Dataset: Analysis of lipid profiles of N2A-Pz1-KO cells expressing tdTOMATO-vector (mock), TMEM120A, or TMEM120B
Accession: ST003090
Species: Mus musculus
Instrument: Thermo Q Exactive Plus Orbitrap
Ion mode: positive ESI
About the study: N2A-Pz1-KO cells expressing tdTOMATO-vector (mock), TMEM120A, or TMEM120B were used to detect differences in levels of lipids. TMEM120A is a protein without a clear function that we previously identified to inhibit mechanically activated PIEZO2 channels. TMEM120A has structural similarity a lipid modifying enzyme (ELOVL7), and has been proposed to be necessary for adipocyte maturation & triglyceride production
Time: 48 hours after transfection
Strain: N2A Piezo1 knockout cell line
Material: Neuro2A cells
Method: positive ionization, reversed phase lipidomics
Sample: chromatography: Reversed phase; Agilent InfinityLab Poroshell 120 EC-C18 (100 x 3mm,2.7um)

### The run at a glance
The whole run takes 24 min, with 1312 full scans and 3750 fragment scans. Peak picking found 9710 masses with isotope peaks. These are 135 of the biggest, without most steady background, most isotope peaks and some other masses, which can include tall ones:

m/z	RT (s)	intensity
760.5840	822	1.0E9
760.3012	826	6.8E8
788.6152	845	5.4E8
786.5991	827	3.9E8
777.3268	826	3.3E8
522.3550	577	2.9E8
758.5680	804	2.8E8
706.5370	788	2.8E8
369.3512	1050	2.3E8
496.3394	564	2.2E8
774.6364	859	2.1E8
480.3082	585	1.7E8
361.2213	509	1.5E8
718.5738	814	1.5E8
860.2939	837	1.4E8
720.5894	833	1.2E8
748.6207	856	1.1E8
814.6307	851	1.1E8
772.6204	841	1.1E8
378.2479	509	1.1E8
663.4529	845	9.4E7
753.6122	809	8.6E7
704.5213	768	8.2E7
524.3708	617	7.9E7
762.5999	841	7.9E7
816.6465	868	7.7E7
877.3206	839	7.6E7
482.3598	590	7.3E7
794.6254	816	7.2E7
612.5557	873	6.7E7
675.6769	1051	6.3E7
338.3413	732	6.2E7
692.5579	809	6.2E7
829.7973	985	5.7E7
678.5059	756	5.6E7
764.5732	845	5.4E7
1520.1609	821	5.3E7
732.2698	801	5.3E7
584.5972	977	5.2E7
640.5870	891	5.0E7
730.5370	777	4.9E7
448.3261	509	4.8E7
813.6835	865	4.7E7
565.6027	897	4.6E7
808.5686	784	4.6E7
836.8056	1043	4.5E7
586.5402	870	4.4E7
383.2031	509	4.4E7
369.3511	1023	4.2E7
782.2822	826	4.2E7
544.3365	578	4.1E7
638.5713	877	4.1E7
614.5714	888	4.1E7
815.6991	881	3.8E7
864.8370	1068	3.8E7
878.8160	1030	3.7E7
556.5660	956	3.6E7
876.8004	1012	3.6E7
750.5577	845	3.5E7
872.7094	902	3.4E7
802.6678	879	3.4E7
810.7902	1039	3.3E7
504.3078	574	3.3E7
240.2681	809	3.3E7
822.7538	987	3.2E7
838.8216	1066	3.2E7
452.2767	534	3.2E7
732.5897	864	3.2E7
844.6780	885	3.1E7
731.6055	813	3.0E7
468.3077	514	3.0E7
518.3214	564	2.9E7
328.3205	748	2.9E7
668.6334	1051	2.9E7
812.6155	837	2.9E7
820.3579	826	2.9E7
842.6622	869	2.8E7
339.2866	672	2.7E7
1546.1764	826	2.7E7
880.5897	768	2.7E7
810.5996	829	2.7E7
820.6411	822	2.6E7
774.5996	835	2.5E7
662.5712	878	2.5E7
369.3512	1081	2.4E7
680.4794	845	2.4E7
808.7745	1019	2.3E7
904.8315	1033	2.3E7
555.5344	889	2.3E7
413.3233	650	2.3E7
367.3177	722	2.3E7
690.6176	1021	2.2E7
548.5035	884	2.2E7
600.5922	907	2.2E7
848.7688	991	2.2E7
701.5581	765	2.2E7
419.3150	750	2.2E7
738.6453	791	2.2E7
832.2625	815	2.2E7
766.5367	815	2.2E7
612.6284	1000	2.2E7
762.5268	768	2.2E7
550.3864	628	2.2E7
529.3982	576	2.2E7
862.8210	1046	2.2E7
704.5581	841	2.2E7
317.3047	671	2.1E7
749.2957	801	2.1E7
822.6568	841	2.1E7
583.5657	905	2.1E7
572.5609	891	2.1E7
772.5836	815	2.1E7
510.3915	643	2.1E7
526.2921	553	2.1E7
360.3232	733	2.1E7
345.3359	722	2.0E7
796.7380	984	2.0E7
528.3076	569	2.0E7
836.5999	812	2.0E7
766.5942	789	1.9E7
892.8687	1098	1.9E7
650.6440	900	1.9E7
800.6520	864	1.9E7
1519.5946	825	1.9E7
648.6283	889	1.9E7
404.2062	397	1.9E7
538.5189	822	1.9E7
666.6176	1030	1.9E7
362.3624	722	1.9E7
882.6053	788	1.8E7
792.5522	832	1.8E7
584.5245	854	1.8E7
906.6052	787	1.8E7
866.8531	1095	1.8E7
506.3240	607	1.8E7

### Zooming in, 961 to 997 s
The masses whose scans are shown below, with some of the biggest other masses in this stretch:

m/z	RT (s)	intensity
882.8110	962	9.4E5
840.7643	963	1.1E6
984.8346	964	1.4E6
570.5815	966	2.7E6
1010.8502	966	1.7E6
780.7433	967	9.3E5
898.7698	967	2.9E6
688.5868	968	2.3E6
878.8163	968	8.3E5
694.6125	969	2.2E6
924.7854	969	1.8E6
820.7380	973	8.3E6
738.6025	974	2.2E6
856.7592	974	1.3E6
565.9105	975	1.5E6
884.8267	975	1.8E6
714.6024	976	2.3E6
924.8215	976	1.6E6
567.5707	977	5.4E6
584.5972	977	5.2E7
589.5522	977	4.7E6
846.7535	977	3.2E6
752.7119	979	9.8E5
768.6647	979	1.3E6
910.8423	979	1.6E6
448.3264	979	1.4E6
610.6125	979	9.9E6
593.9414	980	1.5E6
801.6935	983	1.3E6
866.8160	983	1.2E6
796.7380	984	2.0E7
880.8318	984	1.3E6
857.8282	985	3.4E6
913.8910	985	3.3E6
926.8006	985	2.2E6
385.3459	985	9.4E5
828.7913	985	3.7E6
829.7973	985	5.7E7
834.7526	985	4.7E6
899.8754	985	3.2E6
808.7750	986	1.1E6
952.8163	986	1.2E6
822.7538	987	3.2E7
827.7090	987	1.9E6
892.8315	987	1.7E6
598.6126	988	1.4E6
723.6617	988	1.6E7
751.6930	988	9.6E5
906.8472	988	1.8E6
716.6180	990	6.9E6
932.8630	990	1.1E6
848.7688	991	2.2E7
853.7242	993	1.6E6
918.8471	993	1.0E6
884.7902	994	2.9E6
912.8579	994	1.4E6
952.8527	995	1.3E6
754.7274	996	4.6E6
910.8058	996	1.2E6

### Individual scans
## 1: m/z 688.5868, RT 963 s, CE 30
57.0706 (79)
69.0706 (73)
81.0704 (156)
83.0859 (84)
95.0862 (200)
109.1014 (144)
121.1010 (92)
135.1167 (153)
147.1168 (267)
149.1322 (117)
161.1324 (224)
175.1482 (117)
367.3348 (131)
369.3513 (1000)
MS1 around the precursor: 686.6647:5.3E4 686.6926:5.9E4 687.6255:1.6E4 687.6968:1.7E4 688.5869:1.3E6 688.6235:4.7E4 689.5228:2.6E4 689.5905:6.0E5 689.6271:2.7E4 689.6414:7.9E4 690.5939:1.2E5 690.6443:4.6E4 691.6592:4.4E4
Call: C43H78NO5+; most likely C43H74O5 as [M+NH4]+. No structure assigned.
Peak formulas, by exact mass: 175.1482 C13H19+; 161.1324 C12H17+; 149.1322 C11H17+; 147.1168 C11H15+; 135.1167 C10H15+; 121.1010 C9H13+; 109.1014 C8H13+; 95.0862 C7H11+; 83.0859 C6H11+; 81.0704 C6H9+; 69.0706 C5H9+; 57.0706 C4H9+

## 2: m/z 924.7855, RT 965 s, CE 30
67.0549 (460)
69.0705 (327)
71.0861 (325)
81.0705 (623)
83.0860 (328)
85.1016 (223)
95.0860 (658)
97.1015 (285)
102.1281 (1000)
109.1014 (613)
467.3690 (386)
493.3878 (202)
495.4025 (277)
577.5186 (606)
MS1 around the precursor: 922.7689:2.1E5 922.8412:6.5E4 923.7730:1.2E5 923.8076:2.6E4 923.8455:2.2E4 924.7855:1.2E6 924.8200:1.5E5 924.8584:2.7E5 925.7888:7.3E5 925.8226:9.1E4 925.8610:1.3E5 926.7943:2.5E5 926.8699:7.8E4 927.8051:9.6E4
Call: Small ions: 109.1014 C8H13+, 102.1281 C6H16N+, 97.1015 C7H13+, 95.0860 C7H11+, 85.1016 C6H13+, 83.0860 C6H11+, 81.0705 C6H9+, 71.0861 C5H11+.

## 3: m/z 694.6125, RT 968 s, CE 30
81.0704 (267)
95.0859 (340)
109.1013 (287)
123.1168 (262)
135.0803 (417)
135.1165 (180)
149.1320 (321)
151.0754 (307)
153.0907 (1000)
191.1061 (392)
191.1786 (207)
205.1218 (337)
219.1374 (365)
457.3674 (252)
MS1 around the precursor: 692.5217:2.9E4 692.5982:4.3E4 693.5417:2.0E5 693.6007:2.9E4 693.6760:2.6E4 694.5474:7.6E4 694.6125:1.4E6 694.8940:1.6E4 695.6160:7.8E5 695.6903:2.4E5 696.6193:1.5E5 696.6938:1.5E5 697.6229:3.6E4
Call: C46H80NO3+; most likely C46H76O3 as [M+NH4]+. No structure assigned.
Candidates for C46H76O3 [M+NH4]+, with the chance of each: CCCCCCCCCCCCCCCCCC(=O)Oc1cc2c(c(C)c1C)OC(C)(CCC=C(C)CCC=C(C)CCC=C(C)C)CC2 (in silico), p=11%; something else, p=89%
Peak formulas, by exact mass: 457.3674 C30H49O3+; 191.1061 C12H15O2+; 153.0907 C9H13O2+; 151.0754 C9H11O2+; 149.1320 C11H17+; 135.1165 C10H15+; 135.0803 C9H11O+; 123.1168 C9H15+; 109.1013 C8H13+; 95.0859 C7H11+; 81.0704 C6H9+

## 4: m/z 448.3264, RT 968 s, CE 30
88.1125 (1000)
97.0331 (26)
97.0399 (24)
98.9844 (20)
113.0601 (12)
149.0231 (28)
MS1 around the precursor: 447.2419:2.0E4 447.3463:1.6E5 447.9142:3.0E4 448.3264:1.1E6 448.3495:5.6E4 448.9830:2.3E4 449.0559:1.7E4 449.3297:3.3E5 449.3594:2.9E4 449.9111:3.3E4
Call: Small ions: 88.1125 C5H14N+. Formula candidates: C23H46NO7+ 0.63.

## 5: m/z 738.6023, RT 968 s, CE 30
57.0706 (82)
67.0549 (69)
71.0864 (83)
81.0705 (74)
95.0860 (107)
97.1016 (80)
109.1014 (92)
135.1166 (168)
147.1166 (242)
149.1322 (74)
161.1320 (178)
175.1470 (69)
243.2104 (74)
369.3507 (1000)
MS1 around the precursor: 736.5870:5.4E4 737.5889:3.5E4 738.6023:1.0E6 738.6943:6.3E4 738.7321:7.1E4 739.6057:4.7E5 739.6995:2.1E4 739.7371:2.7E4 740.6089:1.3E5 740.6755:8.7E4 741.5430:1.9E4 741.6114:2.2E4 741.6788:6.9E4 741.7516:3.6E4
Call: Tentative composition C47H80NO5+.

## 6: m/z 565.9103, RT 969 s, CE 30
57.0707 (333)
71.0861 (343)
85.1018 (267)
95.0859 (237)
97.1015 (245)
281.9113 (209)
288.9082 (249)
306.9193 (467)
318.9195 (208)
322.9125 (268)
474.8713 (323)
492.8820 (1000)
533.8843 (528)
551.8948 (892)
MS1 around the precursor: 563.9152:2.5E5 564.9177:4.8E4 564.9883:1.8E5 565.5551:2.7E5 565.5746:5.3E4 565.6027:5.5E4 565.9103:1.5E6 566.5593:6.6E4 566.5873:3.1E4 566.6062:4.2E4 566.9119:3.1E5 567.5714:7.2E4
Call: Likely inorganic or metal-containing ion. A better scan would help confirm this.

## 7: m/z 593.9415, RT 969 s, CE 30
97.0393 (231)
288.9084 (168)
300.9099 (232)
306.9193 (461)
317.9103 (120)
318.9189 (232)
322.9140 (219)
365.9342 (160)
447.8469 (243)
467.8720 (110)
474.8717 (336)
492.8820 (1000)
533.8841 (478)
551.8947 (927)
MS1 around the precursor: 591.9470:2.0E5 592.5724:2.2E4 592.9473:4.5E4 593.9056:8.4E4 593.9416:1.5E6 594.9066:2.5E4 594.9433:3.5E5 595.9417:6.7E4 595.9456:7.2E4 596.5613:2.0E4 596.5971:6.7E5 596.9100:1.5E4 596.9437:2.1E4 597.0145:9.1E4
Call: Likely inorganic or metal-containing ion.

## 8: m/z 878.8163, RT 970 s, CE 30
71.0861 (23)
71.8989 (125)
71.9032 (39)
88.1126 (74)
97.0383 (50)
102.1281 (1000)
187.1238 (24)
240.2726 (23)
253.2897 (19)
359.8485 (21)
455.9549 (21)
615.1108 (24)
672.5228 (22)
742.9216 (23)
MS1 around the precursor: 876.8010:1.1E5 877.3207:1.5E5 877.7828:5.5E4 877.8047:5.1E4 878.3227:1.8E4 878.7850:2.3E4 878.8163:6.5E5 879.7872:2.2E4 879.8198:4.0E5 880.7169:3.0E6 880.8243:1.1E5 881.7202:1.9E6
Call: Tentative composition C55H108NO6+.

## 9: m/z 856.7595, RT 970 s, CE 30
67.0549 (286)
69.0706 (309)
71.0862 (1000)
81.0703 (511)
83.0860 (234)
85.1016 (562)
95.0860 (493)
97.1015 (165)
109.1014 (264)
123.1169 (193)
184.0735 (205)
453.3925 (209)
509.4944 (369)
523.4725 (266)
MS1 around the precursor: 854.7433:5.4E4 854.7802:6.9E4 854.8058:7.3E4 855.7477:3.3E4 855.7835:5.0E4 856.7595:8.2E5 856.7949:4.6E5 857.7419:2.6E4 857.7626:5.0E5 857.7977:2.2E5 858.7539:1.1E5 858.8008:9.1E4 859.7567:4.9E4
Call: Small ions: 123.1169 C9H15+, 109.1014 C8H13+, 97.1015 C7H13+, 95.0860 C7H11+, 85.1016 C6H13+, 83.0860 C6H11+, 81.0703 C6H9+.

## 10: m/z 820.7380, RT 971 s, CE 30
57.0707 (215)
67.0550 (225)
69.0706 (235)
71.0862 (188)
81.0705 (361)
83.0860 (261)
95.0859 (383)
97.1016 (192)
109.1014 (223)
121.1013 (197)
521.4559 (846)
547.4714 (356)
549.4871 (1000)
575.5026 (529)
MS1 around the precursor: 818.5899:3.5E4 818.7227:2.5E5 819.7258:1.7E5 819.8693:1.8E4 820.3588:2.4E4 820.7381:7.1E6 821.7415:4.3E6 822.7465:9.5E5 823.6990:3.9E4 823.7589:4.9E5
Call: Lipid: TG 48:2 (C51H94O6, [M+NH4]+).
Peak formulas, by exact mass: 121.1013 C9H13+; 109.1014 C8H13+; 97.1016 C7H13+; 95.0859 C7H11+; 83.0860 C6H11+; 81.0705 C6H9+; 71.0862 C5H11+; 69.0706 C5H9+; 67.0550 C5H7+; 57.0707 C4H9+

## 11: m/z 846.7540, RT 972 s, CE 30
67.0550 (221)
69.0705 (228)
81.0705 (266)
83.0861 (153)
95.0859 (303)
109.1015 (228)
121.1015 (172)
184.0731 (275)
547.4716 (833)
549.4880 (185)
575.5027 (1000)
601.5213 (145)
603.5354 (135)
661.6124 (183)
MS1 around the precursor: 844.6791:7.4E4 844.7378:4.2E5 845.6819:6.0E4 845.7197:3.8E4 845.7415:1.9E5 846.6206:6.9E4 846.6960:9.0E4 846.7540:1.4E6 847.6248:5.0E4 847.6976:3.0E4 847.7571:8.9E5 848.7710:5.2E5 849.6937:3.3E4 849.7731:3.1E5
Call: Level 3: TG 50:3 | C53H96O6 | [M+NH4]+.
Peak formulas, by exact mass: 603.5354 C39H71O4+; 601.5213 C39H69O4+; 549.4880 C35H65O4+; 121.1015 C9H13+; 109.1015 C8H13+; 95.0859 C7H11+; 83.0861 C6H11+; 81.0705 C6H9+; 69.0705 C5H9+; 67.0550 C5H7+

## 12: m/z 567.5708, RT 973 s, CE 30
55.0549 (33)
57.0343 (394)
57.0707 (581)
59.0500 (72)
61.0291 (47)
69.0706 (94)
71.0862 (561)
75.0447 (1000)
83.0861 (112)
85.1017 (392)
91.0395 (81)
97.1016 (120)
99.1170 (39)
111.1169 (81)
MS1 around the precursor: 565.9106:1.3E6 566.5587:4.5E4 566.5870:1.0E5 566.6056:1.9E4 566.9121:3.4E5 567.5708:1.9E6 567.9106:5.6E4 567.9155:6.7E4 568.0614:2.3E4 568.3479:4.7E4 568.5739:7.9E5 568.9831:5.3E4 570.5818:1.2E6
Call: Tentative composition C37H75O3+.
Peak formulas, by exact mass: 111.1169 C8H15+; 97.1016 C7H13+; 91.0395 C3H7O3+; 85.1017 C6H13+; 83.0861 C6H11+; 75.0447 C3H7O2+; 71.0862 C5H11+; 69.0706 C5H9+; 61.0291 C2H5O2+; 59.0500 C3H7O+; 57.0707 C4H9+; 57.0343 C3H5O+

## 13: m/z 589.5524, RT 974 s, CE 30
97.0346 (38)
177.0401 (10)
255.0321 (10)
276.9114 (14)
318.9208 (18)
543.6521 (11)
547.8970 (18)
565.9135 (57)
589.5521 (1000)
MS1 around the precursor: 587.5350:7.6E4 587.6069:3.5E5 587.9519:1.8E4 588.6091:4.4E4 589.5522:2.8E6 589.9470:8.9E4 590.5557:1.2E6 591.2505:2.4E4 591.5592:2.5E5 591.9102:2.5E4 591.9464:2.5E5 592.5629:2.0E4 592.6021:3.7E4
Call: Appears at about the same time as scan 12, and the two masses fit one molecule, C37H74O3, as [M+H]+ there and [M+Na]+ here. So this ion is probably C37H74NaO3+.

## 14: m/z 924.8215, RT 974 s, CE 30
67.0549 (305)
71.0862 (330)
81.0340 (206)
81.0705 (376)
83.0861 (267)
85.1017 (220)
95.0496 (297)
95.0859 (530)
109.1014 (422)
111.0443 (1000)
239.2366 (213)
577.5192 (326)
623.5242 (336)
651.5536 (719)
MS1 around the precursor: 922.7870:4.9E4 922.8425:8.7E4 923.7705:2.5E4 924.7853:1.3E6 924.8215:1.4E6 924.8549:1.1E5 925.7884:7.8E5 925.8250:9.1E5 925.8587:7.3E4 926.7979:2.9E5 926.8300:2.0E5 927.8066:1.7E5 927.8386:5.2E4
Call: C56H110NO8+; most likely C56H106O8 as [M+NH4]+. No structure assigned. The spectrum may be mixed.
Peak formulas, by exact mass: 623.5242 C38H71O6+; 577.5192 C37H69O4+; 239.2366 C16H31O+; 111.0443 C6H7O2+; 109.1014 C8H13+; 95.0859 C7H11+; 95.0496 C6H7O+; 85.1017 C6H13+; 83.0861 C6H11+; 81.0705 C6H9+; 81.0340 C5H5O+; 71.0862 C5H11+; 67.0549 C5H7+

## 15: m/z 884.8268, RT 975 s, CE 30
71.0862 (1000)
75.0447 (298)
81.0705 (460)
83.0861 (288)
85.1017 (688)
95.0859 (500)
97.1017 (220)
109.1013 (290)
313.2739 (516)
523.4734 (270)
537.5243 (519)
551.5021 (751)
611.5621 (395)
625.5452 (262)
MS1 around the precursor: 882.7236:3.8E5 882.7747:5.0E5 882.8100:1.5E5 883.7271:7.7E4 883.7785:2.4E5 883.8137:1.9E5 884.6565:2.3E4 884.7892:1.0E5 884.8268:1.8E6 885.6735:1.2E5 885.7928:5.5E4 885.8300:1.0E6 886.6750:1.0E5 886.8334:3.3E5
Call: Small ions: 109.1013 C8H13+, 97.1017 C7H13+, 95.0859 C7H11+, 85.1017 C6H13+, 83.0861 C6H11+, 81.0705 C6H9+, 75.0447 C3H7O2+.

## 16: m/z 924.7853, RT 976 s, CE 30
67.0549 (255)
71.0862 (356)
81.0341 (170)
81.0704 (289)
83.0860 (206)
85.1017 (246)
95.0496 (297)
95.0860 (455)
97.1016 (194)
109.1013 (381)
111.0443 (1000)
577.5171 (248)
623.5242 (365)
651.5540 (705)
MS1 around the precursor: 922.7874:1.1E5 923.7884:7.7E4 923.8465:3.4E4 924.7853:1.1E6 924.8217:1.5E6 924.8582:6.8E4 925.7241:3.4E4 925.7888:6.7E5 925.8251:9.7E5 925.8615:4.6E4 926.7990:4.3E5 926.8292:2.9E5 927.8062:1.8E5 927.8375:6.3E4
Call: Small ions: 111.0443 C6H7O2+, 109.1013 C8H13+, 97.1016 C7H13+, 95.0860 C7H11+, 95.0496 C6H7O+, 85.1017 C6H13+, 83.0860 C6H11+, 81.0704 C6H9+, 81.0341 C5H5O+, 71.0862 C5H11+. The spectrum may be mixed.

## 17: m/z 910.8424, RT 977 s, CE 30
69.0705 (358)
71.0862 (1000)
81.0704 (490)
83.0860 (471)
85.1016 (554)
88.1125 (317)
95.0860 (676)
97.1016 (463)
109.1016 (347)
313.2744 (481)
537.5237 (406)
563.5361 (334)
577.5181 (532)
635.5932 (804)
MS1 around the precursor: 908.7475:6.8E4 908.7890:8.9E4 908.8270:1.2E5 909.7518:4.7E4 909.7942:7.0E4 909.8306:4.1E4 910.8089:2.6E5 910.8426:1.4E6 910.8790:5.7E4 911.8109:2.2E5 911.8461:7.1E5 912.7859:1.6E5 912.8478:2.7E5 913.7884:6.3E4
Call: Small ions: 109.1016 C8H13+, 97.1016 C7H13+, 95.0860 C7H11+, 88.1125 C5H14N+, 85.1016 C6H13+, 83.0860 C6H11+, 81.0704 C6H9+, 71.0862 C5H11+, 69.0705 C5H9+.

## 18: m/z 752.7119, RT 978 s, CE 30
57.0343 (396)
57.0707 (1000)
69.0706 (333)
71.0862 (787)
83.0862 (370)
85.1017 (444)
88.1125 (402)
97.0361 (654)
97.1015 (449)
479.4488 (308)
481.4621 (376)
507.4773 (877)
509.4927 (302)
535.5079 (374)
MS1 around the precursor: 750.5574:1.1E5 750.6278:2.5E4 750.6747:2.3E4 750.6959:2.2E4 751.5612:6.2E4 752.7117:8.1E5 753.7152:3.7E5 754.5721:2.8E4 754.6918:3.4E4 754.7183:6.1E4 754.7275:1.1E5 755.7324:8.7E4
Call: The ion is C47H94NO5+. Class: Glycerolipids.
Peak formulas, by exact mass: 509.4927 C33H65O3+; 507.4773 C33H63O3+; 481.4621 C31H61O3+; 97.1015 C7H13+; 85.1017 C6H13+; 83.0862 C6H11+; 71.0862 C5H11+; 69.0706 C5H9+; 57.0707 C4H9+; 57.0343 C3H5O+

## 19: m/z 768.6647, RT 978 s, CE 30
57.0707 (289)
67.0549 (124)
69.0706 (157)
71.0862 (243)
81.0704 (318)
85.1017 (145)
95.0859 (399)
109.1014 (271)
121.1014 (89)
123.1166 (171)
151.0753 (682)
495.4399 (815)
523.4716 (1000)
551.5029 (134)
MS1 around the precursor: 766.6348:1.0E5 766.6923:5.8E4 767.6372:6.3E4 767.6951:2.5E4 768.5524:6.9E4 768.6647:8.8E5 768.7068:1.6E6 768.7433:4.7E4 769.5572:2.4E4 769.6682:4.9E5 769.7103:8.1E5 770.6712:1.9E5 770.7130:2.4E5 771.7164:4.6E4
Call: Tentative composition C53H86NO2+. This spectrum alone may not be enough to confirm it. The spectrum may be mixed.
Candidates for C53H82O2 [M+NH4]+, with the chance of each: plastochromanol 8, CC(C)=CCCC(C)=CCCC(C)=CCCC(C)=CCCC(C)=CCCC(C)=CCCC(C)=CCCC(C)=CCCC1(C)CCc2cc(O)c(C)c(C)c2O1, p=21%; plastoquinol-9, CC(C)=CCCC(C)=CCCC(C)=CCCC(C)=CCCC(C)=CCCC(C)=CCCC(C)=CCCC(C)=CCCC(C)=CCc1cc(O)c(C)c(C)c1O, p=8%; something else, p=71%
Peak formulas, by exact mass: 151.0753 C9H11O2+; 123.1166 C9H15+; 121.1014 C9H13+; 109.1014 C8H13+; 95.0859 C7H11+; 85.1017 C6H13+; 81.0704 C6H9+; 71.0862 C5H11+; 69.0706 C5H9+; 67.0549 C5H7+; 57.0707 C4H9+

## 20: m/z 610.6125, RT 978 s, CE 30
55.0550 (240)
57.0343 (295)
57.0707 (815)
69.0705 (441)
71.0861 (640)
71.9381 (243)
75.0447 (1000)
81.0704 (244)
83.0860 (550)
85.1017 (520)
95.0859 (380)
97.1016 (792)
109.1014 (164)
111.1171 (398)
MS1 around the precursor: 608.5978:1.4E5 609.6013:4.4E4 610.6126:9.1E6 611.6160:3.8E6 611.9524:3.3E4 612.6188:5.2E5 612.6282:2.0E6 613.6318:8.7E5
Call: Small ions: 111.1171 C8H15+, 109.1014 C8H13+, 97.1016 C7H13+, 95.0859 C7H11+, 85.1017 C6H13+, 83.0860 C6H11+, 81.0704 C6H9+, 75.0447 C3H7O2+, 71.0861 C5H11+, 69.0705 C5H9+.

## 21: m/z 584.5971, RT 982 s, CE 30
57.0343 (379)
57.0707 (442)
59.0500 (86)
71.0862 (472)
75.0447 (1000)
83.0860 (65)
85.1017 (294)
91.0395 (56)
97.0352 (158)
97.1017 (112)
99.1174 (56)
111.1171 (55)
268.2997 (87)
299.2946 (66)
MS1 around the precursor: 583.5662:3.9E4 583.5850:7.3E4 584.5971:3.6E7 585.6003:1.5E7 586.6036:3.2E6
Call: Elutes with scan 12, and together they fit one molecule, C37H74O3, as [M+H]+ there and [M+NH4]+ here. The ion is then C37H78NO3+.
Peak formulas, by exact mass: 299.2946 C19H39O2+; 268.2997 C18H38N+; 111.1171 C8H15+; 99.1174 C7H15+; 97.1017 C7H13+; 91.0395 C3H7O3+; 85.1017 C6H13+; 83.0860 C6H11+; 75.0447 C3H7O2+; 71.0862 C5H11+; 59.0500 C3H7O+; 57.0707 C4H9+; 57.0343 C3H5O+

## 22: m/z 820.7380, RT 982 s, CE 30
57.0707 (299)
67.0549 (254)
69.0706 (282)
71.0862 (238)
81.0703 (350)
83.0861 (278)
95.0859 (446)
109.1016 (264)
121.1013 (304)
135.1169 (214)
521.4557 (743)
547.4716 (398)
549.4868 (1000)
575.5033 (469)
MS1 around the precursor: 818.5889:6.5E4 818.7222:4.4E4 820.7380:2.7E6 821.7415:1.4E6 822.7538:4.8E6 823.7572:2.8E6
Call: [M+NH4]+ of TG 48:2, C51H94O6 (rule-based lipid annotation).
Peak formulas, by exact mass: 575.5033 C37H67O4+; 135.1169 C10H15+; 121.1013 C9H13+; 109.1016 C8H13+; 95.0859 C7H11+; 83.0861 C6H11+; 81.0703 C6H9+; 71.0862 C5H11+; 69.0706 C5H9+; 67.0549 C5H7+; 57.0707 C4H9+

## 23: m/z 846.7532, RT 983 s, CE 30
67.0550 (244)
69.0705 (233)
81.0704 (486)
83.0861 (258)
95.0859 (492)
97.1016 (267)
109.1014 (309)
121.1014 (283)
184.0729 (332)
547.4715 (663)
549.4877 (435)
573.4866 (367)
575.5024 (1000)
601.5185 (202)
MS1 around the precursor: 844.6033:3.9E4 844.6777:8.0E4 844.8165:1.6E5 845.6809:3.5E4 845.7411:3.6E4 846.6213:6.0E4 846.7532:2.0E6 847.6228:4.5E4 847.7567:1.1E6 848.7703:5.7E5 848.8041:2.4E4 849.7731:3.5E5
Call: Level 3: TG 50:3 | C53H96O6 | [M+NH4]+.
Peak formulas, by exact mass: 549.4877 C35H65O4+; 121.1014 C9H13+; 109.1014 C8H13+; 97.1016 C7H13+; 95.0859 C7H11+; 83.0861 C6H11+; 81.0704 C6H9+; 69.0705 C5H9+; 67.0550 C5H7+

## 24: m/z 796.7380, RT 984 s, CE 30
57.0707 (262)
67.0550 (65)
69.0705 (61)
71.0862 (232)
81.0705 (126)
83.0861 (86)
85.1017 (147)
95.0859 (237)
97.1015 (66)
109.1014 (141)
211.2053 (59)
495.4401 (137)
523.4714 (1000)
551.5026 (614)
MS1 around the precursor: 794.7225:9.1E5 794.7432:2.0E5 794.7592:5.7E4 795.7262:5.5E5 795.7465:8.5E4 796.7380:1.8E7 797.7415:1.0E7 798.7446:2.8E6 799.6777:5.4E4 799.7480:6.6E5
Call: Lipid: TG 46:0 (C49H94O6, [M+NH4]+).
Peak formulas, by exact mass: 211.2053 C14H27O+; 109.1014 C8H13+; 97.1015 C7H13+; 95.0859 C7H11+; 85.1017 C6H13+; 83.0861 C6H11+; 81.0705 C6H9+; 71.0862 C5H11+; 69.0705 C5H9+; 67.0550 C5H7+; 57.0707 C4H9+

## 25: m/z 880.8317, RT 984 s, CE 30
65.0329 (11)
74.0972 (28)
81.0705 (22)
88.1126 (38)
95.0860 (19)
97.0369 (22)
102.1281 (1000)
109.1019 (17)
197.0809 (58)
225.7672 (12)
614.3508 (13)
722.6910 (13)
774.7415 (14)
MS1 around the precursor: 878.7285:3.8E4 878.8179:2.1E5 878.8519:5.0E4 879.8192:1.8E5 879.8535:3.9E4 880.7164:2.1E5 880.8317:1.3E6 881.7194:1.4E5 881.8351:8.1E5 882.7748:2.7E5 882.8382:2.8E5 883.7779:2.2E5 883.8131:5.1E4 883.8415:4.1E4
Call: Tentative composition C55H110NO6+.
Peak formulas, by exact mass: 197.0809 C10H13O4+

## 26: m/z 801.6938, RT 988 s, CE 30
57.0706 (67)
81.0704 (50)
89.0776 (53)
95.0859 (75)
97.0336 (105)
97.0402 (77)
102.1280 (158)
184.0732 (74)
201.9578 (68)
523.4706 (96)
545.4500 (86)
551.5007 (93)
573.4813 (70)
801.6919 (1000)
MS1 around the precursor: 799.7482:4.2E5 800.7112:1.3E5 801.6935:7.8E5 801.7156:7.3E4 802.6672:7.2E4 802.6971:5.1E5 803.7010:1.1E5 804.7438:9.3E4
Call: Elutes with scan 24, and the two masses fit one molecule, C49H94O6, as [M+NH4]+ there and [M+Na]+ here. Going by this scan only: Small ions: 102.1280 C6H16N+, 97.0402 C4H5N2O+, 95.0859 C7H11+, 81.0704 C6H9+.

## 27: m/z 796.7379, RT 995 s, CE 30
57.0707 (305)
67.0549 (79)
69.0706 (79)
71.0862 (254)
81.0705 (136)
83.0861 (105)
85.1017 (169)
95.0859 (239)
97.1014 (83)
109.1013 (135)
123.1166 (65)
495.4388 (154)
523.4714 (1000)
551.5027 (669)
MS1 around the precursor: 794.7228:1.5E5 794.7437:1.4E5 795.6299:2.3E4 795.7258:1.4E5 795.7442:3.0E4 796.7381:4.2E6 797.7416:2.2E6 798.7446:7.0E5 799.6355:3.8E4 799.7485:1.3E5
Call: Level 3: TG 46:0 | C49H94O6 | [M+NH4]+.
Peak formulas, by exact mass: 123.1166 C9H15+; 109.1013 C8H13+; 97.1014 C7H13+; 95.0859 C7H11+; 85.1017 C6H13+; 83.0861 C6H11+; 81.0705 C6H9+; 71.0862 C5H11+; 69.0706 C5H9+; 67.0549 C5H7+; 57.0707 C4H9+

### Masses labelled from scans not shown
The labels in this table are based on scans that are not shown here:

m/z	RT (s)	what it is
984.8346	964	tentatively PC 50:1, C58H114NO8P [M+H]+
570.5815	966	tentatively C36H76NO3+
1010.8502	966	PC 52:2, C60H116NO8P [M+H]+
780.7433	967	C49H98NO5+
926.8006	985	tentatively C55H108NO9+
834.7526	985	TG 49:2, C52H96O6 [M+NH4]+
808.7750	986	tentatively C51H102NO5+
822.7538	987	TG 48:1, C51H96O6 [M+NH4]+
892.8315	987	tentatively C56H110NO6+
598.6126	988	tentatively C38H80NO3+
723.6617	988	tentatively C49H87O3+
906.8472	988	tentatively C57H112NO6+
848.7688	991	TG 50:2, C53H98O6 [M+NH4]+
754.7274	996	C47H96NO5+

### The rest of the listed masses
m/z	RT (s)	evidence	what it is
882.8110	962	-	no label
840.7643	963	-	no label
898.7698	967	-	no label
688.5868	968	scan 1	probably C43H74O5 [M+NH4]+
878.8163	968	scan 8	tentatively C55H108NO6+
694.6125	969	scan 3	probably C46H76O3 [M+NH4]+
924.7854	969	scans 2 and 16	no label
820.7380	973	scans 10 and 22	TG 48:2, C51H94O6 [M+NH4]+
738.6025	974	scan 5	tentatively C47H80NO5+
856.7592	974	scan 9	no label
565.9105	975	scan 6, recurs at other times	probably an inorganic or metal-containing ion (perhaps background, or a peak's tail)
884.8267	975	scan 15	no label
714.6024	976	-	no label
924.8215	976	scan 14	probably C56H106O8 [M+NH4]+ (the spectrum may be mixed)
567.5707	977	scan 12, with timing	probably [M+H]+ of the molecule that gives 584.5972 (tentatively C37H74O3)
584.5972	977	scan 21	tentatively C37H78NO3+, which with 567.5707 and 589.5522 fits [M+NH4]+ of C37H74O3
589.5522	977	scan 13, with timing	probably [M+Na]+ of the molecule that gives 584.5972 (tentatively C37H74O3)
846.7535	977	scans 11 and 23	TG 50:3, C53H96O6 [M+NH4]+
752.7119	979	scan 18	C47H94NO5+
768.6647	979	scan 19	tentatively C53H86NO2+ (the spectrum may be mixed)
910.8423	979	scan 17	no label
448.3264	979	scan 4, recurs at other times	no label (perhaps background, or a peak's tail)
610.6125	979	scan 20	no label
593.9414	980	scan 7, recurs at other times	probably an inorganic or metal-containing ion (perhaps background, or a peak's tail)
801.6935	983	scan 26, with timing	probably [M+Na]+ of the molecule that gives 796.7380 (TG 46:0)
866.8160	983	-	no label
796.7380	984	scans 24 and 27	TG 46:0, C49H94O6 [M+NH4]+
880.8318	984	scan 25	tentatively C55H110NO6+
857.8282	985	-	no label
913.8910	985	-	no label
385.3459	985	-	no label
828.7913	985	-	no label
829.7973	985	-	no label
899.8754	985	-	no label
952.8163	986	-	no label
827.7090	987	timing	probably [M+Na]+ of the molecule that gives 822.7538 (TG 48:1)
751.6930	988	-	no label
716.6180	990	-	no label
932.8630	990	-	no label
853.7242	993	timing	probably [M+Na]+ of the molecule that gives 848.7688 (TG 50:2)
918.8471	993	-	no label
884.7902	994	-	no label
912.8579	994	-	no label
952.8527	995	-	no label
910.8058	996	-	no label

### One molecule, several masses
- At 977 s, 3 masses probably come from one molecule, C37H74O3: 584.5972 [M+NH4]+, 567.5707 [M+H]+ and 589.5522 [M+Na]+.
- At 984 s, 2 masses probably come from one molecule, TG 46:0 (C49H94O6): 796.7380 [M+NH4]+ and 801.6935 [M+Na]+.
- At 987 s, 2 masses probably come from one molecule, TG 48:1 (C51H96O6): 822.7538 [M+NH4]+ and 827.7090 [M+Na]+.
- At 991 s, 2 masses probably come from one molecule, TG 50:2 (C53H98O6): 848.7688 [M+NH4]+ and 853.7242 [M+Na]+.